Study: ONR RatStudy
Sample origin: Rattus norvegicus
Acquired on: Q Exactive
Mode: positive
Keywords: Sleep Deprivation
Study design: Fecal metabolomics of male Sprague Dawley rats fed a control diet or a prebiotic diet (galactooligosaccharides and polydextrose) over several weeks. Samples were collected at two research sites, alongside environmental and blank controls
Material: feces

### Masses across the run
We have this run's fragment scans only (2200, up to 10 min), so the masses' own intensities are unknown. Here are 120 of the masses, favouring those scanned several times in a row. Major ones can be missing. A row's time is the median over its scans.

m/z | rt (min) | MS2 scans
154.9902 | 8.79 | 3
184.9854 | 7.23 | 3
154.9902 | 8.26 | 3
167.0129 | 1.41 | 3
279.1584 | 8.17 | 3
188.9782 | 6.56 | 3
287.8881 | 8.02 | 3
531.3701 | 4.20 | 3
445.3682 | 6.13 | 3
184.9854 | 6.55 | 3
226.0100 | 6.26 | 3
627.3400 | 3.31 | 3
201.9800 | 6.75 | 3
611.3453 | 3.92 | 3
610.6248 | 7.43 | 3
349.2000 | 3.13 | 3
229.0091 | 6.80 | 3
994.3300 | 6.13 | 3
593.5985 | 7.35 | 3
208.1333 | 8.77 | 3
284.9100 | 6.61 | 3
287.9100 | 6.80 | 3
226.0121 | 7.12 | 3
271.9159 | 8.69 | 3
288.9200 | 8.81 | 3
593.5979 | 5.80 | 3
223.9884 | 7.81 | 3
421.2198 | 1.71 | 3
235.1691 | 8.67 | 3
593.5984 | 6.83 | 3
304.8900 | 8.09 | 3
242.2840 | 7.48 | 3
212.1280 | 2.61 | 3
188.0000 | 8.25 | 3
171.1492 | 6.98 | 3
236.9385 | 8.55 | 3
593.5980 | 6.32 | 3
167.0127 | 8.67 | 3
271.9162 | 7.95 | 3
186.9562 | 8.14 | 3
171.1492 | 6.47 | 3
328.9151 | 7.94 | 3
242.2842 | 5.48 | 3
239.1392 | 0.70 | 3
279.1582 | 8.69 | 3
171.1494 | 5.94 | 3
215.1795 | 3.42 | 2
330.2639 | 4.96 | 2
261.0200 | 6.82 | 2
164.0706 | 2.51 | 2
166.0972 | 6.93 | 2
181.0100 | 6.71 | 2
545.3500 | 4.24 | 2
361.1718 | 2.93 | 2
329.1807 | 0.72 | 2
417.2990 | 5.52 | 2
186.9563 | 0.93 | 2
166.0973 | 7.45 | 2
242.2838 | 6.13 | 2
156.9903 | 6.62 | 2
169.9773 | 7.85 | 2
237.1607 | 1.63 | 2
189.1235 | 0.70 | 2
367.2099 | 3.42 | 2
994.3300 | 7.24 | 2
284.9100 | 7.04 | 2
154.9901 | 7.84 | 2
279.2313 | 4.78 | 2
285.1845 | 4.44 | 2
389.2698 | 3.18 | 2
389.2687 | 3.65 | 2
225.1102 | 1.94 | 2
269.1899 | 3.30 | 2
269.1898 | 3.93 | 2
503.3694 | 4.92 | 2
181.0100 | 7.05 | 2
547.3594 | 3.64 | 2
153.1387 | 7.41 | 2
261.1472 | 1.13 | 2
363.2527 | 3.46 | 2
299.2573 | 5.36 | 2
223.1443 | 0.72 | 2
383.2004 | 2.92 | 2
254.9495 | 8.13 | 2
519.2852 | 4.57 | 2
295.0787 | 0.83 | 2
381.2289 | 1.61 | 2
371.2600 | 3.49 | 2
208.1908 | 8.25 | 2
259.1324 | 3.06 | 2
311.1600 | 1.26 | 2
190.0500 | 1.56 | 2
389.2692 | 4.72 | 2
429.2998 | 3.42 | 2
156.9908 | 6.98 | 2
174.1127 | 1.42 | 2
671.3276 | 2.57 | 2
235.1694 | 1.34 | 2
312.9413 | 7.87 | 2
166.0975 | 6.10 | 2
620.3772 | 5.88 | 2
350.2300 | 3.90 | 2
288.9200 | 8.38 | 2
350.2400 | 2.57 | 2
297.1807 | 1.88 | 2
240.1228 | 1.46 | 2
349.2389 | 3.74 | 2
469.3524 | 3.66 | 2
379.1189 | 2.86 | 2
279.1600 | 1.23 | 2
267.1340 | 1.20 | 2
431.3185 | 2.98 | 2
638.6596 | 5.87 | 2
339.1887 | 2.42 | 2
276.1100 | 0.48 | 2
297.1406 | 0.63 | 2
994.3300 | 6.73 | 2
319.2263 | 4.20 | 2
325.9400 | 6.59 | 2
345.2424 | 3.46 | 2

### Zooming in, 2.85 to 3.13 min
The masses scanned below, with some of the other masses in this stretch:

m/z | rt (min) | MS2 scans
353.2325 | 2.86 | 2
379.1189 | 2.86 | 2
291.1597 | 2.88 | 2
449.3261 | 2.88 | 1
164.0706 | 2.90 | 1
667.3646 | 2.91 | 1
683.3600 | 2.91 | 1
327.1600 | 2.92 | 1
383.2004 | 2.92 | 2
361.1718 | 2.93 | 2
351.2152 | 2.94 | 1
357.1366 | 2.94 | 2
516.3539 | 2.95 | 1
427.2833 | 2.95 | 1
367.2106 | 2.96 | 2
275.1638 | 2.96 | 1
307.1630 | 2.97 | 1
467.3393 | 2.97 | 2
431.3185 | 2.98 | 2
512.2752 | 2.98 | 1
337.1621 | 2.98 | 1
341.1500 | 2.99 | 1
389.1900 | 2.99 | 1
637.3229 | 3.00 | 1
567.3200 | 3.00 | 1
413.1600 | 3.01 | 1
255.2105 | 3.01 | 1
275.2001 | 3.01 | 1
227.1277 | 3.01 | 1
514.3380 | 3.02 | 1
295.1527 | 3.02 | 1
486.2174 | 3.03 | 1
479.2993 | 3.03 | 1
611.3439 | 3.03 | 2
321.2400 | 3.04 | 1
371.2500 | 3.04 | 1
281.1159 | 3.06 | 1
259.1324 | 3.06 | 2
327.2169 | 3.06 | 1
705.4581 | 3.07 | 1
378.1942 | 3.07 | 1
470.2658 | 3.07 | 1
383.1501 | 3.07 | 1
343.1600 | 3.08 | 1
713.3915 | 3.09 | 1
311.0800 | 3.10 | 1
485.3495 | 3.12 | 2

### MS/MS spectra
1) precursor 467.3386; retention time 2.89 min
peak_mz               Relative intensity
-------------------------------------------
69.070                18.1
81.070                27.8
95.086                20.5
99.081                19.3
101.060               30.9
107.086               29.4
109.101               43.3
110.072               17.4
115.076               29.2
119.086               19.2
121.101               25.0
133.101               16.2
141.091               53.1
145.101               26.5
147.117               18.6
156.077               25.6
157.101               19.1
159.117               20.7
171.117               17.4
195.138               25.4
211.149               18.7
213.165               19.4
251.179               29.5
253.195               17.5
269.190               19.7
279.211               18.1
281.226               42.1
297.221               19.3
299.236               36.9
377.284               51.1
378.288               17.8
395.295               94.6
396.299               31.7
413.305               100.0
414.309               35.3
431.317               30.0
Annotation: Ion C27H47O6+, likely [M+H]+ of C27H46O6; structure open.
Peak assignments:
431.317: C27H43O4+ (loss of 2 H2O)
413.305: C27H41O3+ (loss of 3 H2O)
395.295: C27H39O2+
377.284: C27H37O+
253.195: C19H25+
251.179: C19H23+
213.165: C16H21+
211.149: C16H19+
195.138: C12H19O2+
171.117: C13H15+
159.117: C12H15+
157.101: C12H13+
147.117: C11H15+
145.101: C11H13+
141.091: C8H13O2+
133.101: C10H13+
121.101: C9H13+
119.086: C9H11+
115.076: C6H11O2+
109.101: C8H13+
107.086: C8H11+
101.060: C5H9O2+
99.081: C6H11O+
95.086: C7H11+
81.070: C6H9+
69.070: C5H9+

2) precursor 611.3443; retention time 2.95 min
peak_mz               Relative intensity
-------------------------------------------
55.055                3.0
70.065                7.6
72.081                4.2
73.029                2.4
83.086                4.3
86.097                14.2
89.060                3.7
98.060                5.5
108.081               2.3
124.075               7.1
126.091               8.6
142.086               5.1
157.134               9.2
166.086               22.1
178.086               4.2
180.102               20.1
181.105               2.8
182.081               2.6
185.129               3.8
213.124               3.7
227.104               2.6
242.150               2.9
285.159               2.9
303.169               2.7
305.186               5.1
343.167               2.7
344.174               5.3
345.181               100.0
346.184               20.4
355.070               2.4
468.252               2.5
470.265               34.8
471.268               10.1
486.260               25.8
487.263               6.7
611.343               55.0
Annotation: Ion C33H47N4O7+, likely [M+H]+ of C33H46N4O7; structure open.
Candidates for C33H46N4O7 [M+H]+, with the chance of each:
CCC1C(C=C2NC(Cc3[nH]c(CC4NC(=O)C(C(C)O)=C4C)c(C)c3CCC(=O)O)=C(CCC(=O)O)C2C)NC(=O)C1C, p=0.09
CCC1C(CC2=NC(Cc3[nH]c(CC4NC(=O)C(CCO)=C4C)c(C)c3CCC(=O)O)C(CCC(=O)O)=C2C)NC(=O)C1C (in silico), p=0.07
CCC1=C(C)C(Cc2[nH]c(Cc3[nH]c(CC4NC(=O)C(C)C4CCO)c(C)c3CCC(=O)O)c(CCC(=O)O)c2C)NC1=O (in silico), p=0.04
none of these, p=0.80
Peak assignments:
611.343: precursor
345.181: C19H25N2O4+
344.174: C22H22N3O+
305.186: C17H25N2O3+
180.102: C10H14NO2+
178.086: C10H12NO2+
166.086: C9H12NO2+
157.134: C8H17N2O+
142.086: C7H12NO2+
126.091: C7H12NO+
124.075: C7H10NO+
98.060: C5H8NO+
86.097: C5H12N+
83.086: C6H11+
72.081: C4H10N+
70.065: C4H8N+

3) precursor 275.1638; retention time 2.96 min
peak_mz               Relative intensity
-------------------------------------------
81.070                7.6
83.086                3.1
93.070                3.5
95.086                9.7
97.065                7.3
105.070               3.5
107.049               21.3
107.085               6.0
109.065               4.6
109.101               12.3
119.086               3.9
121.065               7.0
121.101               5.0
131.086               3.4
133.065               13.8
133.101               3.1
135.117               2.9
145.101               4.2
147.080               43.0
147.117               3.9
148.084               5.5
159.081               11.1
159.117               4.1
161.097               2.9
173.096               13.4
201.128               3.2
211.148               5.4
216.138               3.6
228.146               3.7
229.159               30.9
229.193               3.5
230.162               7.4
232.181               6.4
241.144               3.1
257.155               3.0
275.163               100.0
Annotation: [M+H]+ of C17H22O3; a weak lead is Podocarpic acid, CC1(C(=O)O)CCCC2(C)c3cc(O)ccc3CCC12 or something close to it.
Candidates for C17H22O3 [M+H]+, with the chance of each:
Podocarpic acid, CC1(C(=O)O)CCCC2(C)c3cc(O)ccc3CCC12, p=0.33
13-Hydroxy-8,11,13-podocarpatrien-18-oic acid, CC1(C(=O)O)CCCC2(C)c3ccc(O)cc3CCC12, p=0.16
none of these, p=0.51
Peak assignments:
275.163: precursor
257.155: C17H21O2+ (loss of H2O)
229.159: C16H21O+ (loss of CH2O2)
211.148: C16H19+ (loss of CH2O2 + H2O)
201.128: C14H17O+ (loss of C3H6O2)
173.096: C12H13O+
161.097: C11H13O+
159.117: C12H15+
159.081: C11H11O+
147.117: C11H15+
147.080: C10H11O+
145.101: C11H13+
135.117: C10H15+
133.101: C10H13+
133.065: C9H9O+
131.086: C10H11+
121.101: C9H13+
121.065: C8H9O+
119.086: C9H11+
109.101: C8H13+
109.065: C7H9O+
107.085: C8H11+
107.049: C7H7O+
105.070: C8H9+
97.065: C6H9O+
95.086: C7H11+
93.070: C7H9+
83.086: C6H11+
81.070: C6H9+

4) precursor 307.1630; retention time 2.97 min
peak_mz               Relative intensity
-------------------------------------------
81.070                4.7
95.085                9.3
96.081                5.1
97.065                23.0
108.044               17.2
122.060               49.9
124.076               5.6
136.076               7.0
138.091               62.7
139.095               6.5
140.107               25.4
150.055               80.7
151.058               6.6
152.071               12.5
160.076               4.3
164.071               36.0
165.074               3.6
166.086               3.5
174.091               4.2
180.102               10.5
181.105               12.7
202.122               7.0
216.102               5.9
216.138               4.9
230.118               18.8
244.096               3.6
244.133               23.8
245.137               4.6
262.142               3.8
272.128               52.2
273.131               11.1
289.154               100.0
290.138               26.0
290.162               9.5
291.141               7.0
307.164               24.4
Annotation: Best ion formula, uncertain: C16H23N2O4+. A better scan would help confirm this.
Peak assignments:
307.164: precursor
290.138: C16H20NO4+ (loss of NH3)
289.154: C16H21N2O3+ (loss of H2O)
272.128: C16H18NO3+ (loss of H2O + NH3)
244.133: C15H18NO2+ (loss of CH5NO2)
230.118: C14H16NO2+ (loss of C2H7NO2)
216.138: C14H18NO+ (loss of C2H5NO3)
216.102: C13H14NO2+ (loss of C3H9NO2)
202.122: C13H16NO+
180.102: C10H14NO2+
174.091: C11H12NO+
164.071: C9H10NO2+
160.076: C10H10NO+
152.071: C8H10NO2+
150.055: C8H8NO2+
140.107: C8H14NO+
138.091: C8H12NO+
136.076: C8H10NO+
124.076: C7H10NO+
122.060: C7H8NO+
108.044: C6H6NO+
97.065: C6H9O+
96.081: C6H10N+
95.085: C7H11+
81.070: C6H9+

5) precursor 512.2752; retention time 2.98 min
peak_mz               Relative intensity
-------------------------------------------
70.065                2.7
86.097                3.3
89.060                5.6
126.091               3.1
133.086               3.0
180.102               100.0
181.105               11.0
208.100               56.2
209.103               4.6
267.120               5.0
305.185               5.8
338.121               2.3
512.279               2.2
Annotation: Best ion formula, uncertain: C25H42N3O6S+.
Peak assignments:
512.279: precursor
305.185: C17H25N2O3+
267.120: C18H19S+
208.100: C8H18NO3S+
180.102: C10H14NO2+

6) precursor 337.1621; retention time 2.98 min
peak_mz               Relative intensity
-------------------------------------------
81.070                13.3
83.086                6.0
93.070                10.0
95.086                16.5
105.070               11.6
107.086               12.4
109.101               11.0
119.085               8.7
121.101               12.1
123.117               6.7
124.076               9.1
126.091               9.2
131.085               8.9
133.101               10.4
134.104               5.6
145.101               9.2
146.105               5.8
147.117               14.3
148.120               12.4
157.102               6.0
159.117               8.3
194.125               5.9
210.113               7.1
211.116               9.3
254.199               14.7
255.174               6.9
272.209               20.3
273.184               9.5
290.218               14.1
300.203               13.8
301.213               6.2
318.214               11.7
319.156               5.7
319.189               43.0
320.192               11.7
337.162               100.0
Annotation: Ion C16H26NaO6+, likely [M+Na]+ of C16H26O6; structure open.

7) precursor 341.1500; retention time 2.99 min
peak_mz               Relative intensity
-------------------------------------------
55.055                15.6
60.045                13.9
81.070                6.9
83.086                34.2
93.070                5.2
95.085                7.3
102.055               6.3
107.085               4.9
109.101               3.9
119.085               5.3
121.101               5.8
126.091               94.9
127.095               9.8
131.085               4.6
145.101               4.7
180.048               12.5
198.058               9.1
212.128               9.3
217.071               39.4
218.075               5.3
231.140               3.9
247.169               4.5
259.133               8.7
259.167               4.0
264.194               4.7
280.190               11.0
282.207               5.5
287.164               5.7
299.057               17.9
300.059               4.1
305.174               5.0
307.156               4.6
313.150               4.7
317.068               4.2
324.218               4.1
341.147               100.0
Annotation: Small ions: 121.101 C9H13+, 119.085 C9H11+, 107.085 C8H11+, 102.055 C4H8NO2+, 95.085 C7H11+, 93.070 C7H9+, 83.086 C6H11+, 81.070 C6H9+, 60.045 C2H6NO+, 55.055 C4H7+. No confident formula. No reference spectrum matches.

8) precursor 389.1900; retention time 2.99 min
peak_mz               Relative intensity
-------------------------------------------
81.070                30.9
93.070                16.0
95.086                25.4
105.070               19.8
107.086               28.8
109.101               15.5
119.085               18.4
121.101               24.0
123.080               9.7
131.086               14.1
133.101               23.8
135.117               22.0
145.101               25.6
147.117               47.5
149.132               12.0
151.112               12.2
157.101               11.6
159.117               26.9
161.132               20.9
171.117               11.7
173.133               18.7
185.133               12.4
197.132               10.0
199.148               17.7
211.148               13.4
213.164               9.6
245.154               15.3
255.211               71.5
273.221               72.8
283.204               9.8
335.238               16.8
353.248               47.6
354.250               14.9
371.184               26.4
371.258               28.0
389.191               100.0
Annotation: Small ions: 173.133 C13H17+, 171.117 C13H15+, 161.132 C12H17+, 159.117 C12H15+, 157.101 C12H13+, 149.132 C11H17+, 147.117 C11H15+, 145.101 C11H13+, 135.117 C10H15+, 133.101 C10H13+, 131.086 C10H11+, 121.101 C9H13+, 119.085 C9H11+, 109.101 C8H13+, 107.086 C8H11+, 105.070 C8H9+, 95.086 C7H11+, 93.070 C7H9+, 81.070 C6H9+. No confident formula. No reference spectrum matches.

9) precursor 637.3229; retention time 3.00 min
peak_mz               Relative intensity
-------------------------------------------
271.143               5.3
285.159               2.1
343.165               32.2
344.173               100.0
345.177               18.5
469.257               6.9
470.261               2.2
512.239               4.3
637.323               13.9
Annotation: Ion C34H45N4O8+, likely [2M+H]+ of C17H22N2O4; structure open. This ion alone may not settle the call.
Peak assignments:
637.323: precursor
343.165: C19H23N2O4+
271.143: C16H19N2O2+

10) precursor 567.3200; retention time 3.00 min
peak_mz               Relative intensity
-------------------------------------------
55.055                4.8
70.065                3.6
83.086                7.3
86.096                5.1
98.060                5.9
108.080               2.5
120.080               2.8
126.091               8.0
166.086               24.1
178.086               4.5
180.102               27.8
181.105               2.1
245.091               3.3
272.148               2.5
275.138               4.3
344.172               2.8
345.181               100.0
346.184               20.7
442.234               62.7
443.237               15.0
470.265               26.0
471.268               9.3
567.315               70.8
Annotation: Small ions: 86.096 C5H12N+, 83.086 C6H11+. No confident formula. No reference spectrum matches.

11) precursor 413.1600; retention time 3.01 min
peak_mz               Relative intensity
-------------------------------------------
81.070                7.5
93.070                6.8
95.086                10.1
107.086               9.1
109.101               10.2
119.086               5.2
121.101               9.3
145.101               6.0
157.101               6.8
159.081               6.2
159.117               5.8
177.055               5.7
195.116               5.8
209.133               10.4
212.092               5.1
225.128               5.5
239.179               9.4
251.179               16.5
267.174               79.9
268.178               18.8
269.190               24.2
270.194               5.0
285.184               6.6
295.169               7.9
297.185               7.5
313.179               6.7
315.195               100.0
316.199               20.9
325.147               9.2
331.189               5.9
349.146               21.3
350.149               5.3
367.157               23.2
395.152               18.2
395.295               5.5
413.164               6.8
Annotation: Best ion formula, uncertain: C20H29O7S+.
Peak assignments:
413.164: precursor
395.152: C20H27O6S+ (loss of H2O)
367.157: C19H27O5S+ (loss of CH2O2)
349.146: C19H25O4S+ (loss of CH2O2 + H2O)
331.189: C20H27O4+ (loss of H2O3S)
325.147: C17H25O4S+ (loss of C3H4O3)
315.195: C20H27O3+ (loss of H2O4S)
313.179: C20H25O3+
285.184: C19H25O2+
269.190: C19H25O+
267.174: C19H23O+
251.179: C19H23+
239.179: C18H23+
225.128: C16H17O+
209.133: C16H17+
195.116: C15H15+
177.055: C10H9O3+
159.117: C12H15+
159.081: C11H11O+
157.101: C12H13+
145.101: C11H13+
121.101: C9H13+
119.086: C9H11+
109.101: C8H13+
107.086: C8H11+
95.086: C7H11+
93.070: C7H9+
81.070: C6H9+

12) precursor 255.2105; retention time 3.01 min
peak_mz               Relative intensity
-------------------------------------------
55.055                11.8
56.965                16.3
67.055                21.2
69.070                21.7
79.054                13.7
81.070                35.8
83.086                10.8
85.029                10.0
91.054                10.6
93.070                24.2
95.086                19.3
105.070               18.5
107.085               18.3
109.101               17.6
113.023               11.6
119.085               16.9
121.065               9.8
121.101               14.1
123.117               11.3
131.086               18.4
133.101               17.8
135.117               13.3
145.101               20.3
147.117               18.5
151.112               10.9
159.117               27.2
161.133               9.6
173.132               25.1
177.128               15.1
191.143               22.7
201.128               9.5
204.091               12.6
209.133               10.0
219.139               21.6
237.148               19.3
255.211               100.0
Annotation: Best ion formula, uncertain: C19H27+.
Peak assignments:
255.211: precursor
173.132: C13H17+ (loss of C6H10)
161.133: C12H17+ (loss of C7H10)
159.117: C12H15+ (loss of C7H12)
147.117: C11H15+
145.101: C11H13+
135.117: C10H15+
133.101: C10H13+
131.086: C10H11+
123.117: C9H15+
121.101: C9H13+
119.085: C9H11+
109.101: C8H13+
107.085: C8H11+
105.070: C8H9+
95.086: C7H11+
93.070: C7H9+
91.054: C7H7+
83.086: C6H11+
81.070: C6H9+
79.054: C6H7+
69.070: C5H9+
67.055: C5H7+
55.055: C4H7+

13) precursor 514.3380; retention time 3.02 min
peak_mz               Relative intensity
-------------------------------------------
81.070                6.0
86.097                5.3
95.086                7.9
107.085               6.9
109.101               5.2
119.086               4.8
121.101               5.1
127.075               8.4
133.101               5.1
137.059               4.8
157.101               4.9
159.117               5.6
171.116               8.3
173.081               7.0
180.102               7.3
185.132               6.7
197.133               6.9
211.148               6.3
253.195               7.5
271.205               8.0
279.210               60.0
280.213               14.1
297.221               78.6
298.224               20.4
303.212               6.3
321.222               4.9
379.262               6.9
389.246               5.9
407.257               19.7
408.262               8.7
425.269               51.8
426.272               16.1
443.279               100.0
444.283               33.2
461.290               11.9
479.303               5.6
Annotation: Ion C27H48NO8+, likely [M+NH4]+ of C27H44O8; structure open.
Peak assignments:
479.303: C27H43O7+ (loss of H2O + NH3)
461.290: C27H41O6+ (loss of 2 H2O + NH3)
443.279: C27H39O5+
425.269: C27H37O4+
379.262: C26H35O2+
279.210: C21H27+
271.205: C19H27O+
253.195: C19H25+
211.148: C16H19+
197.133: C15H17+
185.132: C14H17+
180.102: C10H14NO2+
173.081: C8H13O4+
171.116: C13H15+
159.117: C12H15+
157.101: C12H13+
137.059: C8H9O2+
133.101: C10H13+
127.075: C7H11O2+
121.101: C9H13+
119.086: C9H11+
109.101: C8H13+
107.085: C8H11+
95.086: C7H11+
81.070: C6H9+

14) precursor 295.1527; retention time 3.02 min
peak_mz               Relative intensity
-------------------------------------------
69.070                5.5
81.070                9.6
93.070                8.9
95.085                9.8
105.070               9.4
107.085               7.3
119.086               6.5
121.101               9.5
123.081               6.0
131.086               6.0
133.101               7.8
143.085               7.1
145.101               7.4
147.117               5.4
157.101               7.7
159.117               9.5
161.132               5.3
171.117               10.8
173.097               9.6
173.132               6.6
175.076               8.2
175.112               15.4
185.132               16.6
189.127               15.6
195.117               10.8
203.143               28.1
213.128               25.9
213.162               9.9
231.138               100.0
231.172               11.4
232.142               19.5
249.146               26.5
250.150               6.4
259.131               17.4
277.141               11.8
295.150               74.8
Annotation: Neutral losses: H2O to 277.141, 2 H2O to 259.131, CH2O2 to 249.146, CH2O2 + H2O to 231.138. Candidate ion formulas, none certain: C16H23O5+ 0.83; C14H22F3O3+ 0.11. If right, neutral C16H22O5, [M+H]+. Assuming C16H23O5+: assigned ions: 259.131 C16H19O3+, 231.138 C15H19O2+, 213.128 C15H17O+, 203.143 C14H19O+, 195.117 C15H15+, 189.127 C13H17O+, 185.132 C14H17+, 175.112 C12H15O+, 175.076 C11H11O2+, 173.132 C13H17+, 173.097 C12H13O+, 171.117 C13H15+, 161.132 C12H17+, 159.117 C12H15+, 157.101 C12H13+, 147.117 C11H15+, 145.101 C11H13+, 143.085 C11H11+, 133.101 C10H13+, 131.086 C10H11+, 123.081 C8H11O+, 121.101 C9H13+, 119.086 C9H11+, 107.085 C8H11+, 105.070 C8H9+, 95.085 C7H11+, 93.070 C7H9+, 81.070 C6H9+, 69.070 C5H9+. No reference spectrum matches.

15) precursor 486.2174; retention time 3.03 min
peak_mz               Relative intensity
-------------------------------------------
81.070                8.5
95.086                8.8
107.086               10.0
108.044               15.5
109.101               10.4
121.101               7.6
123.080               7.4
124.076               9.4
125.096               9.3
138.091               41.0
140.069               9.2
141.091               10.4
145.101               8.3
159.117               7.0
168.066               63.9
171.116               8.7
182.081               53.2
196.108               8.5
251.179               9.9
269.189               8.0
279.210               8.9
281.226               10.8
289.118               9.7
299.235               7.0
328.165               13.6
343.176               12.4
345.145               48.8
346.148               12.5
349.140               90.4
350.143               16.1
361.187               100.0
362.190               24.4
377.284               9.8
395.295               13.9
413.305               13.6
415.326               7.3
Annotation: Small ions: 159.117 C12H15+, 145.101 C11H13+, 121.101 C9H13+, 109.101 C8H13+, 107.086 C8H11+, 95.086 C7H11+, 81.070 C6H9+. No confident formula. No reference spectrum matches.

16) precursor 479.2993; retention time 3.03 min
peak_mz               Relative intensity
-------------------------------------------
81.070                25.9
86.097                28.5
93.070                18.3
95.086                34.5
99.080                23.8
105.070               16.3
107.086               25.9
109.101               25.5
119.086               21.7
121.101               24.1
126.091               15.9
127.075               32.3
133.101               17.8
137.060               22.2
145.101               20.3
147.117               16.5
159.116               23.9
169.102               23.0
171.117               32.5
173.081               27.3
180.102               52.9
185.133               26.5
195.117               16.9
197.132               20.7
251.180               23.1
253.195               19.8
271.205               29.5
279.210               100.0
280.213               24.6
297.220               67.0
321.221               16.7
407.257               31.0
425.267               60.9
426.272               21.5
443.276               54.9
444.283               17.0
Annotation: Elutes with scan 13, and together they fit one molecule, C27H44O8, as [M+NH4]+ there and [M+H-H2O]+ here. Without that clue: Neutral losses: 2 H2O to 443.276, 3 H2O to 425.267. Small ions: 171.117 C13H15+, 169.102 C13H13+, 145.101 C11H13+, 133.101 C10H13+, 121.101 C9H13+, 119.086 C9H11+, 109.101 C8H13+, 107.086 C8H11+, 105.070 C8H9+, 95.086 C7H11+, 93.070 C7H9+, 86.097 C5H12N+, 81.070 C6H9+. Often a marker: 86.097 (leucine or isoleucine immonium); isomers are possible. No confident formula. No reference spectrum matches.

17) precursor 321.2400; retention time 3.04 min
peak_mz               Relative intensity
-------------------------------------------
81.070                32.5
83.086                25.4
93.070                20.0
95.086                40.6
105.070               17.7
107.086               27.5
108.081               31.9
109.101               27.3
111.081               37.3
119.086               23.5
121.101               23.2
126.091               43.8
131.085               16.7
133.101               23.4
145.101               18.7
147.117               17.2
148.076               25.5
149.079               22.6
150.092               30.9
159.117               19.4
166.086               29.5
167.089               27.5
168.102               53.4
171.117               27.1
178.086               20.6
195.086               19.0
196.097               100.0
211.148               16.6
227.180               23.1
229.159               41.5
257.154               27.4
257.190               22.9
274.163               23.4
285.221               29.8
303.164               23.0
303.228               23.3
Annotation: Best ion formula, uncertain: C20H33O3+. A better scan would help confirm this.

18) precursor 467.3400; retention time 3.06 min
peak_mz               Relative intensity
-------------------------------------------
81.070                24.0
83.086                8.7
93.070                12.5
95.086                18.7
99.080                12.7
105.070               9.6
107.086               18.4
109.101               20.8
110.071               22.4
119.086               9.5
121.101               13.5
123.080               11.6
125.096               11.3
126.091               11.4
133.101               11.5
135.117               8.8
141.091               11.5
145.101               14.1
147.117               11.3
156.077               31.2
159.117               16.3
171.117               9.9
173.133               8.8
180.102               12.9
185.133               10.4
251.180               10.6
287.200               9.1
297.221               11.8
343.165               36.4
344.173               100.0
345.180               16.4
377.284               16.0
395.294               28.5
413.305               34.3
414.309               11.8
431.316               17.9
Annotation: Ion C27H47O6+, likely [M+H]+ of C27H46O6; structure open. A better scan would help confirm this.
Peak assignments:
431.316: C27H43O4+ (loss of 2 H2O)
413.305: C27H41O3+ (loss of 3 H2O)
395.294: C27H39O2+
377.284: C27H37O+
251.180: C19H23+
185.133: C14H17+
173.133: C13H17+
171.117: C13H15+
159.117: C12H15+
147.117: C11H15+
145.101: C11H13+
141.091: C8H13O2+
135.117: C10H15+
133.101: C10H13+
125.096: C8H13O+
123.080: C8H11O+
121.101: C9H13+
119.086: C9H11+
109.101: C8H13+
107.086: C8H11+
105.070: C8H9+
99.080: C6H11O+
95.086: C7H11+
93.070: C7H9+
83.086: C6H11+
81.070: C6H9+

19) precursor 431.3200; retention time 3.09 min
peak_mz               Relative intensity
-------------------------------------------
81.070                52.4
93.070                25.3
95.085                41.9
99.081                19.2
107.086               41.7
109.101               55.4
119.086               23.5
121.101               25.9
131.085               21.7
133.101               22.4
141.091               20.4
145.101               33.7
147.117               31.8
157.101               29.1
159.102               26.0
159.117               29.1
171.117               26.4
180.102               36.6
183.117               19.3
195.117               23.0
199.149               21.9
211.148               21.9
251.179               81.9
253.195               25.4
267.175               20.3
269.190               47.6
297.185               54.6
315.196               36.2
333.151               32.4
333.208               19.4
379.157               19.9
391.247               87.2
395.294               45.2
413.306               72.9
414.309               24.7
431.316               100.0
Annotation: This mass peaks at the same time as that of scan 1, and the two masses fit one molecule, C27H46O6, as [M+H]+ there and [M+H-2H2O]+ here. So this ion is probably C27H43O4+.
Peak assignments:
431.316: precursor
413.306: C27H41O3+ (loss of H2O)
395.294: C27H39O2+ (loss of 2 H2O)
333.208: C20H29O4+ (loss of C7H14)
315.196: C20H27O3+
269.190: C19H25O+
253.195: C19H25+
211.148: C16H19+
199.149: C15H19+
195.117: C15H15+
183.117: C14H15+
171.117: C13H15+
159.117: C12H15+
159.102: C8H15O3+
157.101: C12H13+
147.117: C11H15+
145.101: C11H13+
141.091: C8H13O2+
133.101: C10H13+
131.085: C10H11+
121.101: C9H13+
119.086: C9H11+
109.101: C8H13+
107.086: C8H11+
99.081: C6H11O+
95.085: C7H11+
93.070: C7H9+
81.070: C6H9+

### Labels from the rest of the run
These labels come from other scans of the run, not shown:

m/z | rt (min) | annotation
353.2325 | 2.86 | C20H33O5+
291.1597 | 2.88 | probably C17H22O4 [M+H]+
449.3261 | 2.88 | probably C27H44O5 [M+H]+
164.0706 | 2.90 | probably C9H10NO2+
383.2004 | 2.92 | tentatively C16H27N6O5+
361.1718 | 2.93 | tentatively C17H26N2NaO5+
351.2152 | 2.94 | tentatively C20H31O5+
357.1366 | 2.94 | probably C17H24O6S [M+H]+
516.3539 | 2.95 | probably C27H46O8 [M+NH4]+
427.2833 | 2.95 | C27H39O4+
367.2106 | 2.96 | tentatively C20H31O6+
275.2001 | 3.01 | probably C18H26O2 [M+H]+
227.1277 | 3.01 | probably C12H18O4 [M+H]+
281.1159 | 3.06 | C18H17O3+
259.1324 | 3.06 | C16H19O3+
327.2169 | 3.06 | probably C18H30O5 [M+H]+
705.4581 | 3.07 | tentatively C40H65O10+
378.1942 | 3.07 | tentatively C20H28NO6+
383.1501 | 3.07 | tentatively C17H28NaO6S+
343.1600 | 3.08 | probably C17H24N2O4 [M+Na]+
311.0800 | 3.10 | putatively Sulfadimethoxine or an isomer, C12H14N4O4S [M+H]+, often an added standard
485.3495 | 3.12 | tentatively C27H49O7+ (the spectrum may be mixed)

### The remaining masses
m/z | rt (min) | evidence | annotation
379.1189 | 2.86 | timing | probably [M+Na]+ of the molecule that gives 357.1366 (C17H24O6S)
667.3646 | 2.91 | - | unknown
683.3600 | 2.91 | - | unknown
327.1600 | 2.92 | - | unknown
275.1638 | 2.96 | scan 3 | tentatively Podocarpic acid or an isomer, C17H22O3 [M+H]+
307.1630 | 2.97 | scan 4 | tentatively C16H23N2O4+
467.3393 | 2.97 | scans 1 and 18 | probably C27H46O6 [M+H]+
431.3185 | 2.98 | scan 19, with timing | probably [M+H-2H2O]+ of the molecule that gives 467.3393 (C27H46O6)
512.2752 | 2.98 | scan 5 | tentatively C25H42N3O6S+
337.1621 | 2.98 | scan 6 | probably C16H26O6 [M+Na]+
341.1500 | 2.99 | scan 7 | unknown
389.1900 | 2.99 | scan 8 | unknown
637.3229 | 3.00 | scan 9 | probably C17H22N2O4 [2M+H]+
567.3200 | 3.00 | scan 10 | unknown
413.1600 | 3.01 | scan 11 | tentatively C20H29O7S+
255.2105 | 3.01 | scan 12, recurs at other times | tentatively C19H27+ (perhaps background, or a peak's tail)
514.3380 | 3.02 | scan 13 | probably C27H44O8 [M+NH4]+
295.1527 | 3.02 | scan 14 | unknown
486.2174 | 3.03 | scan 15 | unknown
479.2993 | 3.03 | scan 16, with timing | probably [M+H-H2O]+ of the molecule that gives 514.3380 (C27H44O8)
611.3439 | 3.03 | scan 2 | probably C33H46N4O7 [M+H]+
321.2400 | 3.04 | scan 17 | tentatively C20H33O3+
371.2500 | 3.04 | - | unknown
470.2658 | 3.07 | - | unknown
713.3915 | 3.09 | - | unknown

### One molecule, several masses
- At 2.94 min, 2 masses probably come from one molecule, C17H24O6S: 357.1366 [M+H]+ and 379.1189 [M+Na]+.
- At 2.97 min, 2 masses probably come from one molecule, C27H46O6: 467.3393 [M+H]+ and 431.3185 [M+H-2H2O]+.
- At 3.02 min, 2 masses probably come from one molecule, C27H44O8: 514.3380 [M+NH4]+ and 479.2993 [M+H-H2O]+.